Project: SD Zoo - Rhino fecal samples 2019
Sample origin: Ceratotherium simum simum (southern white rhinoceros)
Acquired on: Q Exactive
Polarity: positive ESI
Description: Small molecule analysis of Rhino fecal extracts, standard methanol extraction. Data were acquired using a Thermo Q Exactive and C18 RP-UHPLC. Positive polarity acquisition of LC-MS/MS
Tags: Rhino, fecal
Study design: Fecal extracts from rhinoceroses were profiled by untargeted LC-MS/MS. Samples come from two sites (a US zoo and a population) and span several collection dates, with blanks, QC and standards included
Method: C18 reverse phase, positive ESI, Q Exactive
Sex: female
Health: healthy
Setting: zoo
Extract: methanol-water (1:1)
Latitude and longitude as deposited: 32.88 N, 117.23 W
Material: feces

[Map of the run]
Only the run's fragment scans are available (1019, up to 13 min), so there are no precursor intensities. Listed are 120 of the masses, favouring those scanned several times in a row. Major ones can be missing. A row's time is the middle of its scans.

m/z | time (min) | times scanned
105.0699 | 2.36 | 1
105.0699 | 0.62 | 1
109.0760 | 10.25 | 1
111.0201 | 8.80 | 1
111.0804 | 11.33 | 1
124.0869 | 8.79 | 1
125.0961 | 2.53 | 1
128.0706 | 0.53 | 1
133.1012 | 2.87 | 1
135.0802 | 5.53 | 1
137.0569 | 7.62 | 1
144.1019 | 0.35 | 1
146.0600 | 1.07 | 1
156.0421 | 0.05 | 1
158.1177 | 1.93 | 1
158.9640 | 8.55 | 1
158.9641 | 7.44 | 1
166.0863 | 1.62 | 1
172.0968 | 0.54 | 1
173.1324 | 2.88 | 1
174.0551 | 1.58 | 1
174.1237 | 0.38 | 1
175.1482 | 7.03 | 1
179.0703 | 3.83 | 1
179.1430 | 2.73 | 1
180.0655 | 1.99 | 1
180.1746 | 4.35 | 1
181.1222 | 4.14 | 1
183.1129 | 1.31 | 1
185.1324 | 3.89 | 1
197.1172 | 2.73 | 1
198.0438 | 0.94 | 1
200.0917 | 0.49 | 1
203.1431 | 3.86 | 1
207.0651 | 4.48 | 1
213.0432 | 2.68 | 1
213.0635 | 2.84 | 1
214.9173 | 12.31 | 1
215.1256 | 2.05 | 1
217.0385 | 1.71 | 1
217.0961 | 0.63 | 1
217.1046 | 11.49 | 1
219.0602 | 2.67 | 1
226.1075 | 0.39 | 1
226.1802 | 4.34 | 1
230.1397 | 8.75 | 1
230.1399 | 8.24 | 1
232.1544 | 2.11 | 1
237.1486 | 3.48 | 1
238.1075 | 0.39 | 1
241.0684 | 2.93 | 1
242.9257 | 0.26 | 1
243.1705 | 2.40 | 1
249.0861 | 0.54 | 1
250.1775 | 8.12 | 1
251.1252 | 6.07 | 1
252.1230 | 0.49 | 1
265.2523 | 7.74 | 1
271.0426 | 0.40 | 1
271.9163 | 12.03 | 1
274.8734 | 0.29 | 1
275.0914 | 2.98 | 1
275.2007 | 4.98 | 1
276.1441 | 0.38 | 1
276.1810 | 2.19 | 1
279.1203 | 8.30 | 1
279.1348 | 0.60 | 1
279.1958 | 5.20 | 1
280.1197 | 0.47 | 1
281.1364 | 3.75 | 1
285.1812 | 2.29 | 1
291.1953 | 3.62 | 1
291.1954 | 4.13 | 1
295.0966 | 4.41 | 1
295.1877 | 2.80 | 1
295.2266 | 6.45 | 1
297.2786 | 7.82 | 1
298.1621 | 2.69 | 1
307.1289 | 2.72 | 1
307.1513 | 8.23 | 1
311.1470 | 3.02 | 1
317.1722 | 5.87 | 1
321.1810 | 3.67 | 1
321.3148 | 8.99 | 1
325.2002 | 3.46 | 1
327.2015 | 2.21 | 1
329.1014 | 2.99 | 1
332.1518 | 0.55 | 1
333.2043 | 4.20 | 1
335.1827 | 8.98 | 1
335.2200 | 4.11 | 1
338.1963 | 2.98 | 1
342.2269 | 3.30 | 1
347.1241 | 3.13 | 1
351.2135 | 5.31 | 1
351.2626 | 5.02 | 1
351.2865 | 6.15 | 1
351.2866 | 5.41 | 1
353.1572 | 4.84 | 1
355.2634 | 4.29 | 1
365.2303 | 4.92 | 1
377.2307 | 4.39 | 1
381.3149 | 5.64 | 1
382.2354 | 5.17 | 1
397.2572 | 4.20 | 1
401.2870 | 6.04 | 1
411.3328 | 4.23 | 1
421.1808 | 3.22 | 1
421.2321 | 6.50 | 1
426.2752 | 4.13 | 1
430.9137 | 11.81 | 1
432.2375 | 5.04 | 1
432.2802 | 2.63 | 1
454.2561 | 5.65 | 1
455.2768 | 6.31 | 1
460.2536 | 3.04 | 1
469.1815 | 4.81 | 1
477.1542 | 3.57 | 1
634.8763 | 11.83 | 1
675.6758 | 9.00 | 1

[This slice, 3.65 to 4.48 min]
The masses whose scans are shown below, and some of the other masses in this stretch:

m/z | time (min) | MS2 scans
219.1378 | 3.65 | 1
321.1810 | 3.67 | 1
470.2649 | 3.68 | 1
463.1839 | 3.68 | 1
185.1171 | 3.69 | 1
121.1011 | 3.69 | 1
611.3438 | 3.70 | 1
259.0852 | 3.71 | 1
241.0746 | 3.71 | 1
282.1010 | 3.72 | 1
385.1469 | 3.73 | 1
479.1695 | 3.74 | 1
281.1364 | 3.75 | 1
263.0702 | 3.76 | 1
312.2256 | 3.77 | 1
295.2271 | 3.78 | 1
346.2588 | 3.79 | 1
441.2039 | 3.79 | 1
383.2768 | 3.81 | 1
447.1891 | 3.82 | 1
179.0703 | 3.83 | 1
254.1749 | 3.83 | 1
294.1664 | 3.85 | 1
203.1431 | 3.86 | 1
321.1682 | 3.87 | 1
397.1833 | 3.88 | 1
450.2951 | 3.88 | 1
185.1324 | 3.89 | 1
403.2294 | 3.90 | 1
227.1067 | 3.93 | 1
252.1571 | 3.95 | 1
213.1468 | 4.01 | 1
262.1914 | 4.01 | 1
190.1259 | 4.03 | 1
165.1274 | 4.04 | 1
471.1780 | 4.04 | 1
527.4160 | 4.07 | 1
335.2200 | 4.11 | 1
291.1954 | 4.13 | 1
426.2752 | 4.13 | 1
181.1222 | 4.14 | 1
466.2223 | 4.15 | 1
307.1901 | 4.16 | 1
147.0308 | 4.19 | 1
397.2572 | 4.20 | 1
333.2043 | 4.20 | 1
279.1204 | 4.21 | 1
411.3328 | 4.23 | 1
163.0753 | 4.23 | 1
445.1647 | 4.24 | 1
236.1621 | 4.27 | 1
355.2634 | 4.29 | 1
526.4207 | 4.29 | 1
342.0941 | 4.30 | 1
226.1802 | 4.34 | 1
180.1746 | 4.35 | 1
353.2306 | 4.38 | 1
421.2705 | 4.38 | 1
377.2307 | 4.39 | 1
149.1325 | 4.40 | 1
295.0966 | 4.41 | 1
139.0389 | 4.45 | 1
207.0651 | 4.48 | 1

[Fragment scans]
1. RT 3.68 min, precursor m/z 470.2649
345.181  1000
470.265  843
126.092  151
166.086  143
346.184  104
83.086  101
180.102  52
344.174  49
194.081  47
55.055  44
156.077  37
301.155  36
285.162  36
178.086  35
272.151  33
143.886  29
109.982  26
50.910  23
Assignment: Best ion formula, uncertain: C26H36N3O5+. May be an in-source fragment. Confidence 0.90.
Peaks: m/z 470.265 C26H36N3O5+ precursor; m/z 345.181 C19H25N2O4+; m/z 194.081 C10H12NO3+; m/z 180.102 C10H14NO2+; m/z 166.086 C9H12NO2+; m/z 126.092 C7H12NO+; m/z 83.086 C6H11+; m/z 55.055 C4H7+

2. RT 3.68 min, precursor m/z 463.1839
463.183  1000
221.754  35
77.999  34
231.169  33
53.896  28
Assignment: Composition C24H28N2NaO6+; not identified further. This ion alone may not settle the call.

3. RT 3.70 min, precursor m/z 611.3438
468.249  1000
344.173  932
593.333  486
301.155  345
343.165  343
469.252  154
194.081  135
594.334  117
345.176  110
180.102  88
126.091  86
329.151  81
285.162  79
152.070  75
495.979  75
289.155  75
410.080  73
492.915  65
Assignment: Likely formula C33H46N4O7 ([M+H]+, ion C33H47N4O7+). Confidence 0.95. Likely class: Tetrapyrroles and derivatives.
Peaks: m/z 593.333 C33H45N4O6+ loss of H2O; m/z 468.249 C26H34N3O5+; m/z 344.173 C19H24N2O4+•; m/z 343.165 C19H23N2O4+; m/z 301.155 C17H21N2O3+; m/z 289.155 C16H21N2O3+; m/z 194.081 C10H12NO3+; m/z 180.102 C10H14NO2+; m/z 126.091 C7H12NO+

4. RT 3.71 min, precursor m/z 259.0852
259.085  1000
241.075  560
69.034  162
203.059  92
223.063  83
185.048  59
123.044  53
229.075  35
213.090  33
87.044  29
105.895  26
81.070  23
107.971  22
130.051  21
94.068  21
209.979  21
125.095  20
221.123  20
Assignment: Best ion formula, uncertain: C11H16ClN2O3+. Confidence 0.66.
Peaks: m/z 259.085 C11H16ClN2O3+ precursor; m/z 241.075 C11H14ClN2O2+ loss of H2O; m/z 229.075 C10H14ClN2O2+ loss of CH2O; m/z 223.063 C11H12ClN2O+ loss of 2 H2O; m/z 203.059 C8H12ClN2O2+ loss of C3H4O; m/z 185.048 C8H10ClN2O+ loss of C3H6O2; m/z 123.044 C7H7O2+; m/z 87.044 C4H7O2+; m/z 81.070 C6H9+; m/z 69.034 C4H5O+

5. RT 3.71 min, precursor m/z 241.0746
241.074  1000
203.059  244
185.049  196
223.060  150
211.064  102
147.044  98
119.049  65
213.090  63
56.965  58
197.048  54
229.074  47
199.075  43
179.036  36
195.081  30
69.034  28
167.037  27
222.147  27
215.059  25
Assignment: Precursor loses CH2O to 211.064. Low-mass fragments fit 119.049 C8H7O+, 69.034 C4H5O+. Formula: undetermined. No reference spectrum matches.

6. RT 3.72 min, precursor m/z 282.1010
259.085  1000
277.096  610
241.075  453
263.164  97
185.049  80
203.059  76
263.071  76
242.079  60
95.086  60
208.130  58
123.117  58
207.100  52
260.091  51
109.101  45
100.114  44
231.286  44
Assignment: Likely metal adduct ion. Confidence 0.75.

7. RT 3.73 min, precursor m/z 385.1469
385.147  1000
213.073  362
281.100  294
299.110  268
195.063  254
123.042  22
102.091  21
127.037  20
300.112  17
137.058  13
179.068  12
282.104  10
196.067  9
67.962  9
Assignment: Likely CC(O)CC(=O)OC(C)CC(=O)OC(C)CC(=O)OC(C)CC(=O)O (C16H26O9, [M+Na]+). Confidence 0.78. Likely class: Carboxylic acids and derivatives.
Possible structures for C16H26O9 [M+Na]+ (probability): CC(O)CC(=O)OC(C)CC(=O)OC(C)CC(=O)OC(C)CC(=O)O 0.78; none of these 0.22
Peaks: m/z 385.147 C16H26NaO9+ precursor; m/z 299.110 C12H20NaO7+ loss of C4H6O2; m/z 281.100 C12H18NaO6+; m/z 213.073 C8H14NaO5+; m/z 195.063 C8H12NaO4+; m/z 127.037 C4H8NaO3+; m/z 123.042 C5H8NaO2+

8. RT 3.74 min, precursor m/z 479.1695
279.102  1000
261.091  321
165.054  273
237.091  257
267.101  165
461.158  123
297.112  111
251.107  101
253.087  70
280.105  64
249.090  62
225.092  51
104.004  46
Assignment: Best ion formula, uncertain: C27H27O8+. Confidence 0.83.
Peaks: m/z 297.112 C18H17O4+; m/z 279.102 C18H15O3+; m/z 267.101 C17H15O3+; m/z 261.091 C18H13O2+; m/z 251.107 C17H15O2+; m/z 249.090 C17H13O2+; m/z 237.091 C16H13O2+; m/z 225.092 C15H13O2+; m/z 165.054 C9H9O3+

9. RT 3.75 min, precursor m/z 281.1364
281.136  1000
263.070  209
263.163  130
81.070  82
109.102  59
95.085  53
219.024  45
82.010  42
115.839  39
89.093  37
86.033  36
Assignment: Low-mass fragments fit 109.102 C8H13+, 95.085 C7H11+, 81.070 C6H9+. Formula: undetermined. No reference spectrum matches.

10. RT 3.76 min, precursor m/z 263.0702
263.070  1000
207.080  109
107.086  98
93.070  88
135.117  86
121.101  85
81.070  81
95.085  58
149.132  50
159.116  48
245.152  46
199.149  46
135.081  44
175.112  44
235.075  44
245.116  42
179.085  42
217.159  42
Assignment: Composition C17H11O3+; not identified further.

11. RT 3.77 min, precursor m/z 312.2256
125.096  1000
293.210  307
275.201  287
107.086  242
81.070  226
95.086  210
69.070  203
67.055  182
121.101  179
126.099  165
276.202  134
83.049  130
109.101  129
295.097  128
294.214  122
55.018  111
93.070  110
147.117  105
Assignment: Low-mass fragments fit 109.101 C8H13+, 107.086 C8H11+, 95.086 C7H11+, 93.070 C7H9+, 83.049 C5H7O+, 81.070 C6H9+, 69.070 C5H9+, 67.055 C5H7+. Formula: undetermined. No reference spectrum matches.

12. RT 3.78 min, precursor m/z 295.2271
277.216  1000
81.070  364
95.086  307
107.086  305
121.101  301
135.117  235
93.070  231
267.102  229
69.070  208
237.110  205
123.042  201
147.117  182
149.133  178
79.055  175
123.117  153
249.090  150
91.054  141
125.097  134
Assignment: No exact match. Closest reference: FA 18:2;O3 ([M+H-2H2O]+ 293.2111), shifted by +2.0157 (+H2). (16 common, 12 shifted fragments) Ion formula C18H31O3+. The formula is firmer than the structure.
Peaks: m/z 277.216 C18H29O2+ loss of H2O; m/z 149.133 C11H17+; m/z 147.117 C11H15+; m/z 135.117 C10H15+; m/z 125.097 C8H13O+; m/z 123.117 C9H15+; m/z 121.101 C9H13+; m/z 107.086 C8H11+; m/z 95.086 C7H11+; m/z 93.070 C7H9+; m/z 91.054 C7H7+; m/z 81.070 C6H9+; m/z 79.055 C6H7+; m/z 69.070 C5H9+

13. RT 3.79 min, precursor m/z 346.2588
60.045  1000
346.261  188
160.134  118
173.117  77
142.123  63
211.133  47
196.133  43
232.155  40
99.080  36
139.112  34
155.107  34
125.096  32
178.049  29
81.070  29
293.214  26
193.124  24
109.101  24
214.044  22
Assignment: Best ion formula, uncertain: C18H36NO5+. A better scan would help confirm this. Confidence 0.75.
Peaks: m/z 346.261 C18H36NO5+ precursor; m/z 232.155 C11H22NO4+; m/z 173.117 C9H17O3+; m/z 160.134 C8H18NO2+; m/z 142.123 C8H16NO+; m/z 60.045 C2H6NO+

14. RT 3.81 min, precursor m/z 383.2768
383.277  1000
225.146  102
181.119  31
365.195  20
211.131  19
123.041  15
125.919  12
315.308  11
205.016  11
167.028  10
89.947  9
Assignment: Best ion formula, uncertain: C20H40NaO5+. A better scan would help confirm this. Confidence 0.69.
Peaks: m/z 383.277 C20H40NaO5+ precursor; m/z 225.146 C11H22NaO3+; m/z 211.131 C10H20NaO3+; m/z 181.119 C9H18NaO2+; m/z 123.041 C5H8NaO2+

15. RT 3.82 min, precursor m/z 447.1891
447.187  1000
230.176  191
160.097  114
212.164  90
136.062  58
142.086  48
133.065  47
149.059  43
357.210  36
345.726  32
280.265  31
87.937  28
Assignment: Best ion formula, uncertain: C24H28N2NaO5+. A better scan would help confirm this.

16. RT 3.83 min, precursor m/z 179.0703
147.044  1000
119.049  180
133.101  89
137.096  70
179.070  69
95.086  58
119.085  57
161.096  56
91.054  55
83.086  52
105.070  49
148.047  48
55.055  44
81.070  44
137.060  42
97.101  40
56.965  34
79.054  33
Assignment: Tentatively Methyl 4-hydroxycinnamate, COC(=O)C=Cc1ccc(O)cc1 (C10H10O3, [M+H]+). Confidence 0.63. Likely class: Cinnamic acids and derivatives.
Possible structures for C10H10O3 [M+H]+ (probability): Methyl 4-hydroxycinnamate, COC(=O)C=Cc1ccc(O)cc1 0.63; methyl (2E)-3-(3-hydroxyphenyl)acrylate, COC(=O)C=Cc1cccc(O)c1 0.04; none of these 0.33
Peaks: m/z 179.070 C10H11O3+ precursor; m/z 147.044 C9H7O2+ loss of CH4O; m/z 137.060 C8H9O2+ loss of C2H2O; m/z 119.049 C8H7O+ loss of C2H4O2; m/z 105.070 C8H9+ loss of C2H2O3; m/z 95.086 C7H11+ loss of C3O3; m/z 91.054 C7H7+ loss of C3H4O3; m/z 81.070 C6H9+ loss of C4H2O3; m/z 55.055 C4H7+

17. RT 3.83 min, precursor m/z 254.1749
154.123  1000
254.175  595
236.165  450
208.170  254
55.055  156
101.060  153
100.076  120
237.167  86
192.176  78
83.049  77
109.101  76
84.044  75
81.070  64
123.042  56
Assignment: Likely formula C14H23NO3 ([M+H]+, ion C14H24NO3+). Confidence 0.83.
Peaks: m/z 254.175 C14H24NO3+ precursor; m/z 236.165 C14H22NO2+ loss of H2O; m/z 208.170 C13H22NO+ loss of CH2O2; m/z 154.123 C9H16NO+; m/z 109.101 C8H13+; m/z 101.060 C5H9O2+; m/z 100.076 C5H10NO+; m/z 84.044 C4H6NO+; m/z 83.049 C5H7O+; m/z 81.070 C6H9+; m/z 55.055 C4H7+

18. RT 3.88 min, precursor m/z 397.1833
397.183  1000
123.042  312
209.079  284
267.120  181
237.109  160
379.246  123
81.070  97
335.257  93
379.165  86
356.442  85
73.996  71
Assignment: Composition C18H30NaO8+; not identified further. Confidence 0.92.
Possible structures for C18H30O8 [M+Na]+ (probability): tetraethyl hexane-1,1,6,6-tetracarboxylate, CCOC(=O)C(CCCCC(C(=O)OCC)C(=O)OCC)C(=O)OCC 0.20; none of these 0.80
Peaks: m/z 397.183 C18H30NaO8+ precursor; m/z 267.120 C12H20NaO5+; m/z 237.109 C11H18NaO4+; m/z 209.079 C9H14NaO4+; m/z 123.042 C5H8NaO2+; m/z 81.070 C6H9+

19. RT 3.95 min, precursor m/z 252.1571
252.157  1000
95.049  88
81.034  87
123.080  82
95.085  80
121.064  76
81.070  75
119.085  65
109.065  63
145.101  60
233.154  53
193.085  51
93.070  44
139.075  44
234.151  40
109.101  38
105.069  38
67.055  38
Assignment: Best ion formula, uncertain: C12H23NNaO3+. This ion alone may not settle the call. Confidence 0.84.
Peaks: m/z 252.157 C12H23NNaO3+ precursor; m/z 145.101 C11H13+; m/z 139.075 C8H11O2+; m/z 123.080 C8H11O+; m/z 121.064 C8H9O+; m/z 119.085 C9H11+; m/z 109.101 C8H13+; m/z 109.065 C7H9O+; m/z 105.069 C8H9+; m/z 95.085 C7H11+; m/z 95.049 C6H7O+; m/z 93.070 C7H9+; m/z 81.070 C6H9+; m/z 81.034 C5H5O+; m/z 67.055 C5H7+

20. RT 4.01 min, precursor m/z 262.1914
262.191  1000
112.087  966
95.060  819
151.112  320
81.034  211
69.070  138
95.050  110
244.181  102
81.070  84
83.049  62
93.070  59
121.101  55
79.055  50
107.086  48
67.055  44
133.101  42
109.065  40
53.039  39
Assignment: Likely formula C15H23N3O ([M+H]+, ion C15H24N3O+). Confidence 0.98.
Peaks: m/z 262.191 C15H24N3O+ precursor; m/z 244.181 C15H22N3+ loss of H2O; m/z 151.112 C10H15O+; m/z 133.101 C10H13+; m/z 121.101 C9H13+; m/z 112.087 C5H10N3+; m/z 109.065 C7H9O+; m/z 107.086 C8H11+; m/z 95.060 C5H7N2+; m/z 93.070 C7H9+; m/z 83.049 C5H7O+; m/z 81.070 C6H9+; m/z 81.034 C5H5O+; m/z 79.055 C6H7+; m/z 69.070 C5H9+; m/z 67.055 C5H7+; m/z 53.039 C4H5+

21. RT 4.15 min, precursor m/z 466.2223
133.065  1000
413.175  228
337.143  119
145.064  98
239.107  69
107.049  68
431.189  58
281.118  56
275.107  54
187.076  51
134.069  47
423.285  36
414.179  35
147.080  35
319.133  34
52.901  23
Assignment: Likely formula C27H28O6 ([M+NH4]+, ion C27H32NO6+). Confidence 0.97.
Peaks: m/z 413.175 C27H25O4+ loss of 2 H2O + NH3; m/z 337.143 C21H21O4+; m/z 281.118 C18H17O3+; m/z 275.107 C19H15O2+; m/z 239.107 C16H15O2+; m/z 187.076 C12H11O2+; m/z 145.064 C10H9O+; m/z 133.065 C9H9O+; m/z 107.049 C7H7O+

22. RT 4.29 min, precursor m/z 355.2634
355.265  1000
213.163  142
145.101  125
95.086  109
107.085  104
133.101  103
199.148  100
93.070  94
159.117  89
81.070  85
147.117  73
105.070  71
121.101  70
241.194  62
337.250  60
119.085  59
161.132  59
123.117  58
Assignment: Likely formula C24H38O4 ([M+H-2H2O]+, ion C24H35O2+). Confidence 0.85. Likely class: Steroids and steroid derivatives.
Peaks: m/z 355.265 C24H35O2+ precursor; m/z 213.163 C16H21+; m/z 199.148 C15H19+; m/z 161.132 C12H17+; m/z 159.117 C12H15+; m/z 147.117 C11H15+; m/z 145.101 C11H13+; m/z 133.101 C10H13+; m/z 123.117 C9H15+; m/z 121.101 C9H13+; m/z 119.085 C9H11+; m/z 107.085 C8H11+; m/z 105.070 C8H9+; m/z 95.086 C7H11+; m/z 93.070 C7H9+; m/z 81.070 C6H9+

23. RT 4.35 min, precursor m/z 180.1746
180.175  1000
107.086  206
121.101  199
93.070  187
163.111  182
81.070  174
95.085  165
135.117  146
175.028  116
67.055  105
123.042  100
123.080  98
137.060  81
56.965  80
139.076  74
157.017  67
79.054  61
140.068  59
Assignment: Composition C12H22N+; not identified further. May be an in-source fragment. Confidence 1.00.
Peaks: m/z 180.175 C12H22N+ precursor; m/z 135.117 C10H15+ loss of C2H7N; m/z 121.101 C9H13+ loss of C3H9N; m/z 107.086 C8H11+ loss of C4H11N; m/z 95.085 C7H11+ loss of C5H11N; m/z 93.070 C7H9+ loss of C5H13N; m/z 81.070 C6H9+ loss of C6H13N; m/z 79.054 C6H7+; m/z 67.055 C5H7+

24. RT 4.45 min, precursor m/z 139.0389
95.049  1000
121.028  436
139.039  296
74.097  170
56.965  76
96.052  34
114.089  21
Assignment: Likely formula C7H6O3 ([M+H]+, ion C7H7O3+). Confidence 0.99.
Possible structures for C7H6O3 [M+H]+ (probability): 4-Hydroxybenzoic acid, O=C(O)c1ccc(O)cc1 0.15; 3-oxocyclohexa-1,4-diene-1-carboxylic acid, O=C1C=CCC(C(=O)O)=C1 0.15; none of these 0.70
Peaks: m/z 139.039 C7H7O3+ precursor; m/z 121.028 C7H5O2+ loss of H2O; m/z 95.049 C6H7O+ loss of CO2

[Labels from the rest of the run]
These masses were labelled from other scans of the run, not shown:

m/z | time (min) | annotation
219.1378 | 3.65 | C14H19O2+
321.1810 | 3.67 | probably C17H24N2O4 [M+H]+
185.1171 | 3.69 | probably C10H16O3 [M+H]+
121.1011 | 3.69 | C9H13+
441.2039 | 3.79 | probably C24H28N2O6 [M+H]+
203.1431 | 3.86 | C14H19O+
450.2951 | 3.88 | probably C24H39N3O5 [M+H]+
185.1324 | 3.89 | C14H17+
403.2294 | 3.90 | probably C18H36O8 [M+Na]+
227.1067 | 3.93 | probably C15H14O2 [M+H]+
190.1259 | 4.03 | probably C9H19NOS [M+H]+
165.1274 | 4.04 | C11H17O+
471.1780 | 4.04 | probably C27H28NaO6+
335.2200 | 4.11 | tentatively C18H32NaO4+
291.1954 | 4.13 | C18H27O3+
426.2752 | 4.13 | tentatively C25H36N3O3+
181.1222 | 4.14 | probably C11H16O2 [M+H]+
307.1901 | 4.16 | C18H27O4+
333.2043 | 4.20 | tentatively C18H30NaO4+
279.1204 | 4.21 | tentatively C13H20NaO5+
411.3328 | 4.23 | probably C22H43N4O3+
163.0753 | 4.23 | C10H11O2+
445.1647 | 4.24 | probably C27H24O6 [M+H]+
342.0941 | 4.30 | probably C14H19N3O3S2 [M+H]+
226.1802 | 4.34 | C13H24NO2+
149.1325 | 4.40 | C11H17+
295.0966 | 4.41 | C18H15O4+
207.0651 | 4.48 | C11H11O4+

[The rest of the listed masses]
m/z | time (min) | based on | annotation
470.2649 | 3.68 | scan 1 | tentatively C26H36N3O5+
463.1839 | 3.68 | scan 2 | probably C24H28N2NaO6+
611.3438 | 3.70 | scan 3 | probably C33H46N4O7 [M+H]+
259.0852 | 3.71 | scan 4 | tentatively C11H16ClN2O3+
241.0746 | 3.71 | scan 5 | unlabelled
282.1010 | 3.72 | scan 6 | probably a metal adduct ion
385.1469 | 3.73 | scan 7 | likely CC(O)CC(=O)OC(C)CC(=O)OC(C)CC(=O)OC(C)CC(=O)O, C16H26O9 [M+Na]+
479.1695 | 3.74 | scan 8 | tentatively C27H27O8+
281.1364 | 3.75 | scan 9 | unlabelled
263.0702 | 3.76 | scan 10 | probably C17H11O3+
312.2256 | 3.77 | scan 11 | unlabelled
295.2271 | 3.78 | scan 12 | C18H31O3+
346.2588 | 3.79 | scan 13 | tentatively C18H36NO5+
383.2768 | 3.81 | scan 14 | tentatively C20H40NaO5+
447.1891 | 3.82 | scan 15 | tentatively C24H28N2NaO5+
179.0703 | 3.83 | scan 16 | tentatively Methyl 4-hydroxycinnamate, C10H10O3 [M+H]+
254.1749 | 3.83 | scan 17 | probably C14H23NO3 [M+H]+
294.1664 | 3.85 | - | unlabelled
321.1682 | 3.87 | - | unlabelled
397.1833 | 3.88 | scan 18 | C18H30NaO8+
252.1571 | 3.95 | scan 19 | tentatively C12H23NNaO3+
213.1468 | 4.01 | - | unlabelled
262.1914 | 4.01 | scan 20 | probably C15H23N3O [M+H]+
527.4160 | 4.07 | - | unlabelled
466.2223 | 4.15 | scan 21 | probably C27H28O6 [M+NH4]+
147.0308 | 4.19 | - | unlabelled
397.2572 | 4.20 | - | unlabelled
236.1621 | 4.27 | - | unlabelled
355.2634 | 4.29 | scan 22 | probably C24H38O4 [M+H-2H2O]+
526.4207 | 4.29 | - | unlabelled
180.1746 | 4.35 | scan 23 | C12H22N+
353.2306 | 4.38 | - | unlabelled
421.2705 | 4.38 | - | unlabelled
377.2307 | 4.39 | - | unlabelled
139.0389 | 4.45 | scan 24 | probably C7H6O3 [M+H]+